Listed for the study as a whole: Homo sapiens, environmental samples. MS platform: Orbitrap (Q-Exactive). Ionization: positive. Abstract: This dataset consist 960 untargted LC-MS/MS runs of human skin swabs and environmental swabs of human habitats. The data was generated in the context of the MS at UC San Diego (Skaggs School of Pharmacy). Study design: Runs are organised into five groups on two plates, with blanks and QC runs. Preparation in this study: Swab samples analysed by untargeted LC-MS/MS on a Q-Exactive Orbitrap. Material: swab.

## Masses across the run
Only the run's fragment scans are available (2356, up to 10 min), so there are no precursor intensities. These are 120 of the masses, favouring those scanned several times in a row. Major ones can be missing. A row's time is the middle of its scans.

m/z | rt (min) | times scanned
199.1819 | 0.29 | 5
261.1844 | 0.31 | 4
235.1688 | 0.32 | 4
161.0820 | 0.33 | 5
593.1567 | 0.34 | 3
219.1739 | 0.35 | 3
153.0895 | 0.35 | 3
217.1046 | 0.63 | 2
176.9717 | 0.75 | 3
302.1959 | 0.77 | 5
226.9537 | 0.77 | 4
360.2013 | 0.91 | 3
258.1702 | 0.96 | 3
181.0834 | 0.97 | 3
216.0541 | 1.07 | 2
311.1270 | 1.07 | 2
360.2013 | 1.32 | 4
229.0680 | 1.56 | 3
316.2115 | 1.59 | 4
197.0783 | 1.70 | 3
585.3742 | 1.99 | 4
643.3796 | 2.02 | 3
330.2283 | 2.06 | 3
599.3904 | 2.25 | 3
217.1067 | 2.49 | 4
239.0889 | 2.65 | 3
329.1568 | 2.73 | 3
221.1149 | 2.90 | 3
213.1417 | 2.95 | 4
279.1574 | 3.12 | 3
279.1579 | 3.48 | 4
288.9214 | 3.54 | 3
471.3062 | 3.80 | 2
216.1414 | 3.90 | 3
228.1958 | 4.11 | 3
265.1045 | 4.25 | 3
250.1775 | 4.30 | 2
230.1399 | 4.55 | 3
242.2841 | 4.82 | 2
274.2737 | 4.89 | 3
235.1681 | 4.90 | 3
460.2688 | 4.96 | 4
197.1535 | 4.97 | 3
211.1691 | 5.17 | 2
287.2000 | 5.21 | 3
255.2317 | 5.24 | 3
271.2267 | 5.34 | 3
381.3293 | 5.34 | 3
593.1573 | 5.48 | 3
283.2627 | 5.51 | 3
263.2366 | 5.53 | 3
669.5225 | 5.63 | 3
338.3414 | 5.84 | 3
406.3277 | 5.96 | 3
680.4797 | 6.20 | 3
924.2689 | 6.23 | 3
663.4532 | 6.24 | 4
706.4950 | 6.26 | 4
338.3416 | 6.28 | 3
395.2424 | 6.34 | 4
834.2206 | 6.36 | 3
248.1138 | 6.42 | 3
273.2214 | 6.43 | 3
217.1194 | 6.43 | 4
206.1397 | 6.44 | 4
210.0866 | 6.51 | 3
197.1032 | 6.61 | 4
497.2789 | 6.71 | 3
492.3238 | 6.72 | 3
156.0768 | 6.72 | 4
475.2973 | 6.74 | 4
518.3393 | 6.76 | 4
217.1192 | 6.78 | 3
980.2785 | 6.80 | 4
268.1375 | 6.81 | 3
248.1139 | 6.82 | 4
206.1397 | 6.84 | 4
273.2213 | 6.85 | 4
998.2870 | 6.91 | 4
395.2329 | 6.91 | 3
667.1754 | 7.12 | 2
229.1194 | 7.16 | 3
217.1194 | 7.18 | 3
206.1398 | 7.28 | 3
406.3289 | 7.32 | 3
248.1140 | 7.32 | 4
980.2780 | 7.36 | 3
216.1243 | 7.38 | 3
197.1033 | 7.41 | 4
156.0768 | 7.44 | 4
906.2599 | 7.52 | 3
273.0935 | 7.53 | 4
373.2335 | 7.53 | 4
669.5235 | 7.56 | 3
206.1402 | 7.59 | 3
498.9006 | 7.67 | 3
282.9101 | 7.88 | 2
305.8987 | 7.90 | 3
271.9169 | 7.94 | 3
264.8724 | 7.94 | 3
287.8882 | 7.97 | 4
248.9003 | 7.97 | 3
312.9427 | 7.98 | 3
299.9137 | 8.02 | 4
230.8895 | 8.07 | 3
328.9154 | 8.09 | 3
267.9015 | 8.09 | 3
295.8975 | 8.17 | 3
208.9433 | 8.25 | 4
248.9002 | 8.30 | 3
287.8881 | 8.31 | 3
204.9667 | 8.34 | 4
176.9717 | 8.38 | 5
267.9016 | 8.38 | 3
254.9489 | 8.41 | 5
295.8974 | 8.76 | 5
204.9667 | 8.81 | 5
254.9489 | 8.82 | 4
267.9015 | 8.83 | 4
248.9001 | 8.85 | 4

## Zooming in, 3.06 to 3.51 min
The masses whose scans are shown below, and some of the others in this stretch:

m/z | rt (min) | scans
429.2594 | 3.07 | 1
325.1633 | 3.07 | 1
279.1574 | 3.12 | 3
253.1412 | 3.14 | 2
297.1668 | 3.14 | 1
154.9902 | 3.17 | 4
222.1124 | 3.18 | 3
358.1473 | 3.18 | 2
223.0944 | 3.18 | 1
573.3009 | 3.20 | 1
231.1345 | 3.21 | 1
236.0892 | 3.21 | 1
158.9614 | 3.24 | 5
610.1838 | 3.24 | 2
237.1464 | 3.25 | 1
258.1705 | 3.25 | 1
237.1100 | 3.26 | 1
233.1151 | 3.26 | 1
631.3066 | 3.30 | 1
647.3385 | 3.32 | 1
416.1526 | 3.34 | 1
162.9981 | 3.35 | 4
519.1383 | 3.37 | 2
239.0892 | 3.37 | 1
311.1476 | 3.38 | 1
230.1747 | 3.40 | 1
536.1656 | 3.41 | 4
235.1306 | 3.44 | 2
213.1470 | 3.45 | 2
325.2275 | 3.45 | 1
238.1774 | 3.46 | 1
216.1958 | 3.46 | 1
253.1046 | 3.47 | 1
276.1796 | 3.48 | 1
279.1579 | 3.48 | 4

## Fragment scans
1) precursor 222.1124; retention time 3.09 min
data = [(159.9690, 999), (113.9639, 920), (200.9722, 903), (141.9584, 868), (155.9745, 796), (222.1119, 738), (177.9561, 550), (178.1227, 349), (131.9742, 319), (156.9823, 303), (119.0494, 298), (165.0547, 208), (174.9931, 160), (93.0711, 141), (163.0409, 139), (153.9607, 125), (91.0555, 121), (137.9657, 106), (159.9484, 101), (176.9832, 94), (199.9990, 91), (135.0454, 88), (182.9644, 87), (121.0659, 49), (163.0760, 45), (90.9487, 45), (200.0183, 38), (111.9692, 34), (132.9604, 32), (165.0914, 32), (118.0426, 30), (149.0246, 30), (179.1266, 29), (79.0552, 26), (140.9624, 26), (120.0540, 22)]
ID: Composition C12H16NO3+; not identified further. A better scan would help confirm this. Some main peaks are unassigned, so the spectrum may be mixed.

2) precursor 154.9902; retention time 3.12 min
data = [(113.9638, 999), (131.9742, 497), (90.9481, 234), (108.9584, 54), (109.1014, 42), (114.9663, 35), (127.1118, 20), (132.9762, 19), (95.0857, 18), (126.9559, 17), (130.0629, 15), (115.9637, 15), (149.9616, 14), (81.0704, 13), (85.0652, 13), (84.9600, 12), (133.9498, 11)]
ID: Reads as inorganic or metal-containing ion. Estimated probability 0.80.

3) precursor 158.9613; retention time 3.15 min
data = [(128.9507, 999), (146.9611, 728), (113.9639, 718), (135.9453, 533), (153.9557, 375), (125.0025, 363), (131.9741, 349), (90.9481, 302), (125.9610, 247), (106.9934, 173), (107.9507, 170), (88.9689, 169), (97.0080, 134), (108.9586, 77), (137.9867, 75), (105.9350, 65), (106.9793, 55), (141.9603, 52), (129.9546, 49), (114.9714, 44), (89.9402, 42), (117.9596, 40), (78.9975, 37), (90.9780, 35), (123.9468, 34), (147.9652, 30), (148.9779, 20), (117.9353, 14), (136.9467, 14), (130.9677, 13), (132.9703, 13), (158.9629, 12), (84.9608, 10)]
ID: Reads as salt cluster ion. Estimated probability 0.80.

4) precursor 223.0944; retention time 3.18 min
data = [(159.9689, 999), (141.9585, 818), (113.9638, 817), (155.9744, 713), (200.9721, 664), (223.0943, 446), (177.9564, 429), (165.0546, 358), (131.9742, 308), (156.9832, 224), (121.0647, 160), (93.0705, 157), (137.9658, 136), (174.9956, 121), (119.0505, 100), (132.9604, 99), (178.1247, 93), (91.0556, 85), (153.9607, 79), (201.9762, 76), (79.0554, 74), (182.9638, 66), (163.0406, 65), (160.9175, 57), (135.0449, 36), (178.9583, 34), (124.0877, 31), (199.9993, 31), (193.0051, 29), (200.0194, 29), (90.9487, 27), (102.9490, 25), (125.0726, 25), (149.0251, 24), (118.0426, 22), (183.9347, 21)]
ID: Reads as inorganic or metal-containing ion. Estimated probability 0.80.

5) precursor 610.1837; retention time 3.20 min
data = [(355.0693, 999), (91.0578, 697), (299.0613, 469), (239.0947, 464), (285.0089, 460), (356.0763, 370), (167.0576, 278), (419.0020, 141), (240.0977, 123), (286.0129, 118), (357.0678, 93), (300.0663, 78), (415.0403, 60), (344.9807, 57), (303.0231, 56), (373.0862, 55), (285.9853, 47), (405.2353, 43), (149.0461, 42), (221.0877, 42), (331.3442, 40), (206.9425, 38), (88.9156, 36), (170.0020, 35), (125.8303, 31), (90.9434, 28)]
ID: Reads as siloxane background ion. Estimated probability 0.95.

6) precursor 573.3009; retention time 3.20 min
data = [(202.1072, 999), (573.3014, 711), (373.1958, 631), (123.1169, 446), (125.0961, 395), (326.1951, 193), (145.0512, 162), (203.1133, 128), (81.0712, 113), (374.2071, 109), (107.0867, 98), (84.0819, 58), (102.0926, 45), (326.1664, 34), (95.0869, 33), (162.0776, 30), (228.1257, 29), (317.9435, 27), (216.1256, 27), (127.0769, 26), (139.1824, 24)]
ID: Low-mass fragments fit 145.0512 C7H5N4+, 125.0961 C8H13O+, 123.1169 C9H15+. No confident formula. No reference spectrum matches.

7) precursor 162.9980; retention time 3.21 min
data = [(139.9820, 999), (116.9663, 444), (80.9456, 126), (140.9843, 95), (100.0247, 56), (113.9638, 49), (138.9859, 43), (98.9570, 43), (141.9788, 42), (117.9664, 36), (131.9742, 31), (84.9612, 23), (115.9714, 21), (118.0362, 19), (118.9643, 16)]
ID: Reads as inorganic or metal-containing ion. Estimated probability 0.80.

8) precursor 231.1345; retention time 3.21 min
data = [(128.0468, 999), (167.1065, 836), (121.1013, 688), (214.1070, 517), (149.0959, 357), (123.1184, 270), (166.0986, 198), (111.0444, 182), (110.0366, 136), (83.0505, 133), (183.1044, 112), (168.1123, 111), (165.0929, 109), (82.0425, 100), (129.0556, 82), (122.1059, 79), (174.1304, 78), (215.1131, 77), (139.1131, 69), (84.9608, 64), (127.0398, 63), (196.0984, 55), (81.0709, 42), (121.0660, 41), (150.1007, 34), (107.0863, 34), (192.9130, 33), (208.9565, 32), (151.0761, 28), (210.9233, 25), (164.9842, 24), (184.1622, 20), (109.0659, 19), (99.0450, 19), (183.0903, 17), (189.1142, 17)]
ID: Likely formula C10H15NO4 ([M+NH4]+, ion C10H19N2O4+). Estimated probability 0.94.
Peak formulas, by exact mass:
  81.0709 C6H9+
  110.0366 C6H6O2+•
  111.0444 C6H7O2+
  121.0660 C8H9O+
  121.1013 C9H13+
  127.0398 C6H7O3+
  129.0556 C6H9O3+
  214.1070 C10H16NO4+ loss of NH3

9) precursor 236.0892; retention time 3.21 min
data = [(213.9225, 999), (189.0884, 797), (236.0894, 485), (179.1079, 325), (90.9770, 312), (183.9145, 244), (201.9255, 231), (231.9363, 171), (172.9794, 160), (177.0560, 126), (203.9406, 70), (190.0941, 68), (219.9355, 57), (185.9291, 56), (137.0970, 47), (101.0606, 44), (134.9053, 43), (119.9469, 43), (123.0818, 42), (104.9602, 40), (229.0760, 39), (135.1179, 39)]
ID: Composition C10H15NNaO4+; not identified further. Another ion of the same compound would help confirm this. Some main peaks are unassigned, so the spectrum may be mixed.

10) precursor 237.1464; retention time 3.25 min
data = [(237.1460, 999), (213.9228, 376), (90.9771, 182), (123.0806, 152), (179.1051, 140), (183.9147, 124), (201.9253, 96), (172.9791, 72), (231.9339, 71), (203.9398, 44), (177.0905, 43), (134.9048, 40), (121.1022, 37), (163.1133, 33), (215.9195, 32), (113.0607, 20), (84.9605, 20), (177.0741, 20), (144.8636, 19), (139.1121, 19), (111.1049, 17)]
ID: Ion formula probably C12H22NaO3+. A better scan would help confirm this.

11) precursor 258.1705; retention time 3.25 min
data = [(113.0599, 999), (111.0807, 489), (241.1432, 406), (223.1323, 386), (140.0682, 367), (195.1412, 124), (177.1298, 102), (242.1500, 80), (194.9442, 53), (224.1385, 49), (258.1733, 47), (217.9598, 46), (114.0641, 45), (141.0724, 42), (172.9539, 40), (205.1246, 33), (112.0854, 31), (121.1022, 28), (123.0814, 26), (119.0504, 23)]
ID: Ion formula probably C13H24NO4+. A better scan would help confirm this. Estimated probability 0.85.
Peak formulas, by exact mass:
  111.0807 C7H11O+
  113.0599 C6H9O2+
  223.1323 C13H19O3+ loss of H2O + NH3
  241.1432 C13H21O4+ loss of NH3
  258.1733 C13H24NO4+ precursor

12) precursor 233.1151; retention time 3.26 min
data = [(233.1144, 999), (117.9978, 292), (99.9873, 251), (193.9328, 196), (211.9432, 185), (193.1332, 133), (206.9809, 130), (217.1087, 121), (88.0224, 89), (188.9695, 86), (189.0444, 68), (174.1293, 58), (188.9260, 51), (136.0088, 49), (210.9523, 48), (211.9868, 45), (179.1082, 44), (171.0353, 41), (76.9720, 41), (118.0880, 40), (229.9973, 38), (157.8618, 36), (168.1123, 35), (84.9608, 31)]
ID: Ion formula probably C12H18NaO3+. Another ion of the same compound would help confirm this. Some main peaks are unassigned, so the spectrum may be mixed.

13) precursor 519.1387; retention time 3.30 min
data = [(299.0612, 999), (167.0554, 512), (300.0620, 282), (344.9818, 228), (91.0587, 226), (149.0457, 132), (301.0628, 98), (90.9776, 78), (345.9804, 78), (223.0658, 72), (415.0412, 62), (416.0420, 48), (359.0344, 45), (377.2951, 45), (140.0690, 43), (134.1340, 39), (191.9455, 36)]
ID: Reads as siloxane background ion. Estimated probability 0.95.

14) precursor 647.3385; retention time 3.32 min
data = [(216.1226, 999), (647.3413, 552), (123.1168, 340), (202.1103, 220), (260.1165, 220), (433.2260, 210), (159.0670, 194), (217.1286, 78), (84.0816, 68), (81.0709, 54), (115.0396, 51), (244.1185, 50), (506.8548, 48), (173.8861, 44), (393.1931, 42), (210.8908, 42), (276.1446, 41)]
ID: Low-mass fragments fit 159.0670 C8H7N4+, 123.1168 C9H15+, 115.0396 C5H7O3+. No confident formula. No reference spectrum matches.

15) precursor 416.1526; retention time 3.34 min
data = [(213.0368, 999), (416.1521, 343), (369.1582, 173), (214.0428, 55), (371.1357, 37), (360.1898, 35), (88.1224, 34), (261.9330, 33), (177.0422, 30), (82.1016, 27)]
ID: Formula candidates: C22H26NO5S+, score 0.30. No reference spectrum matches.

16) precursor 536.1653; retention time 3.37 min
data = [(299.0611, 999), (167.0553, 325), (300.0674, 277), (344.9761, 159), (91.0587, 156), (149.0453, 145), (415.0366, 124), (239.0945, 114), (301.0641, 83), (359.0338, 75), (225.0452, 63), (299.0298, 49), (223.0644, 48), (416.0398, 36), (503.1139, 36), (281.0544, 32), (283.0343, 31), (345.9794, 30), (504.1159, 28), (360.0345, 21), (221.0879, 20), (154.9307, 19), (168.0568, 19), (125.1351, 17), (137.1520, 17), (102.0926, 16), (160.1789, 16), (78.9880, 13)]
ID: Reads as siloxane background ion. Estimated probability 0.95.

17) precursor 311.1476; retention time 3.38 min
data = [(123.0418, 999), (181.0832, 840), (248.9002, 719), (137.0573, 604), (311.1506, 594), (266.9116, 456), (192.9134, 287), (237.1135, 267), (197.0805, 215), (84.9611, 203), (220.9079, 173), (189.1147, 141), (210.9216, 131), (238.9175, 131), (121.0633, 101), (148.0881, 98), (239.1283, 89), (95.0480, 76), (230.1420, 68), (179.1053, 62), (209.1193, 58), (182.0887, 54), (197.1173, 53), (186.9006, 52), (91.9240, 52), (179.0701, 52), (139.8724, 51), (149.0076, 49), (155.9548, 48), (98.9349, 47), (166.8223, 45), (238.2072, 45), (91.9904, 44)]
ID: Ion formula probably C16H23O6+. May be an in-source fragment. Some main peaks are unassigned, so the spectrum may be mixed.

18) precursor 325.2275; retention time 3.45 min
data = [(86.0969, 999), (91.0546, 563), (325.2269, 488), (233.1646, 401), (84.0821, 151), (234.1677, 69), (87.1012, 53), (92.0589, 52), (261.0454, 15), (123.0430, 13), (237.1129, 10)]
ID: Composition C21H29N2O+; not identified further. Estimated probability 1.00. Likely class: Carboxylic acids and derivatives.
Peak formulas, by exact mass:
  86.0969 C5H12N+
  91.0546 C7H7+
  233.1646 C14H21N2O+ loss of C7H8
  325.2269 C21H29N2O+ precursor

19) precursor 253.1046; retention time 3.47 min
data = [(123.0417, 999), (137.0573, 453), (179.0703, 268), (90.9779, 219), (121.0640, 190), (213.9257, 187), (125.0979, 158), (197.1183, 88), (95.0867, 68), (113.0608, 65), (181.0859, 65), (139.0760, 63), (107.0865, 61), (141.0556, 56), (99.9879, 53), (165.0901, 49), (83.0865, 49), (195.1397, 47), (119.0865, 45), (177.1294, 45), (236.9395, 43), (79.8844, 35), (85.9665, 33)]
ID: Composition C11H18NaO5+; not identified further. Another ion of the same compound would help confirm this. Estimated probability 0.96.
Peak formulas, by exact mass:
  83.0865 C6H11+
  107.0865 C8H11+
  113.0608 C6H9O2+
  119.0865 C9H11+
  123.0417 C5H8NaO2+
  137.0573 C6H10NaO2+
  139.0760 C8H11O2+
  141.0556 C7H9O3+
  179.0703 C10H11O3+
  181.0859 C10H13O3+

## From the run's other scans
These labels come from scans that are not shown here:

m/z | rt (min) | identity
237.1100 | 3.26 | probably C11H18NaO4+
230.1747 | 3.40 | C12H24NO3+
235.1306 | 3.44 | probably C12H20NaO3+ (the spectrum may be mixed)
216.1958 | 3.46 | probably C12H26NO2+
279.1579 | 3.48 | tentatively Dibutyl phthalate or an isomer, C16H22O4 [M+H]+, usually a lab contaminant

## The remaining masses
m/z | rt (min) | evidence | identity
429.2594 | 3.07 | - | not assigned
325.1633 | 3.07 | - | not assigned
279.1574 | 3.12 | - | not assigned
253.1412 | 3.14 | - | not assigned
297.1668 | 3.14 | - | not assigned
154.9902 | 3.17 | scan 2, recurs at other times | probably an inorganic or metal-containing ion (perhaps background, or a peak's tail)
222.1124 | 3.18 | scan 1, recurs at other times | probably C12H16NO3+ (the spectrum may be mixed) (perhaps background, or a peak's tail)
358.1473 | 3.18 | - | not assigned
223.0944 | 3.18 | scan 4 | probably an inorganic or metal-containing ion
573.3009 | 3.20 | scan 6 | not assigned
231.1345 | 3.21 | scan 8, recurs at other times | probably C10H15NO4 [M+NH4]+ (perhaps background, or a peak's tail)
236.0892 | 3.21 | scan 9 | probably C10H15NNaO4+ (the spectrum may be mixed)
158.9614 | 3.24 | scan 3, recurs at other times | probably a salt cluster ion (perhaps background, or a peak's tail)
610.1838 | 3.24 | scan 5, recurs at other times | probably a siloxane background ion (perhaps background, or a peak's tail)
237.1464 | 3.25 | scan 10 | tentatively C12H22NaO3+
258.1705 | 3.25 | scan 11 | tentatively C13H24NO4+
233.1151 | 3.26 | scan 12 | tentatively C12H18NaO3+ (the spectrum may be mixed)
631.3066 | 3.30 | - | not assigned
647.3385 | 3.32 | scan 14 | not assigned
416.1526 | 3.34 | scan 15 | not assigned
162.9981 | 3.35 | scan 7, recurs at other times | probably an inorganic or metal-containing ion (perhaps background, or a peak's tail)
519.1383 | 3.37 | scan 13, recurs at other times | probably a siloxane background ion (perhaps background, or a peak's tail)
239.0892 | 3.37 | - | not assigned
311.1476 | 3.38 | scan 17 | tentatively C16H23O6+ (the spectrum may be mixed)
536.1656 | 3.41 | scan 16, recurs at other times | probably a siloxane background ion (perhaps background, or a peak's tail)
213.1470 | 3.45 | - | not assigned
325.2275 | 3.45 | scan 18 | C21H29N2O+
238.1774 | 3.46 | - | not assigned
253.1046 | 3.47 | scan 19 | probably C11H18NaO5+
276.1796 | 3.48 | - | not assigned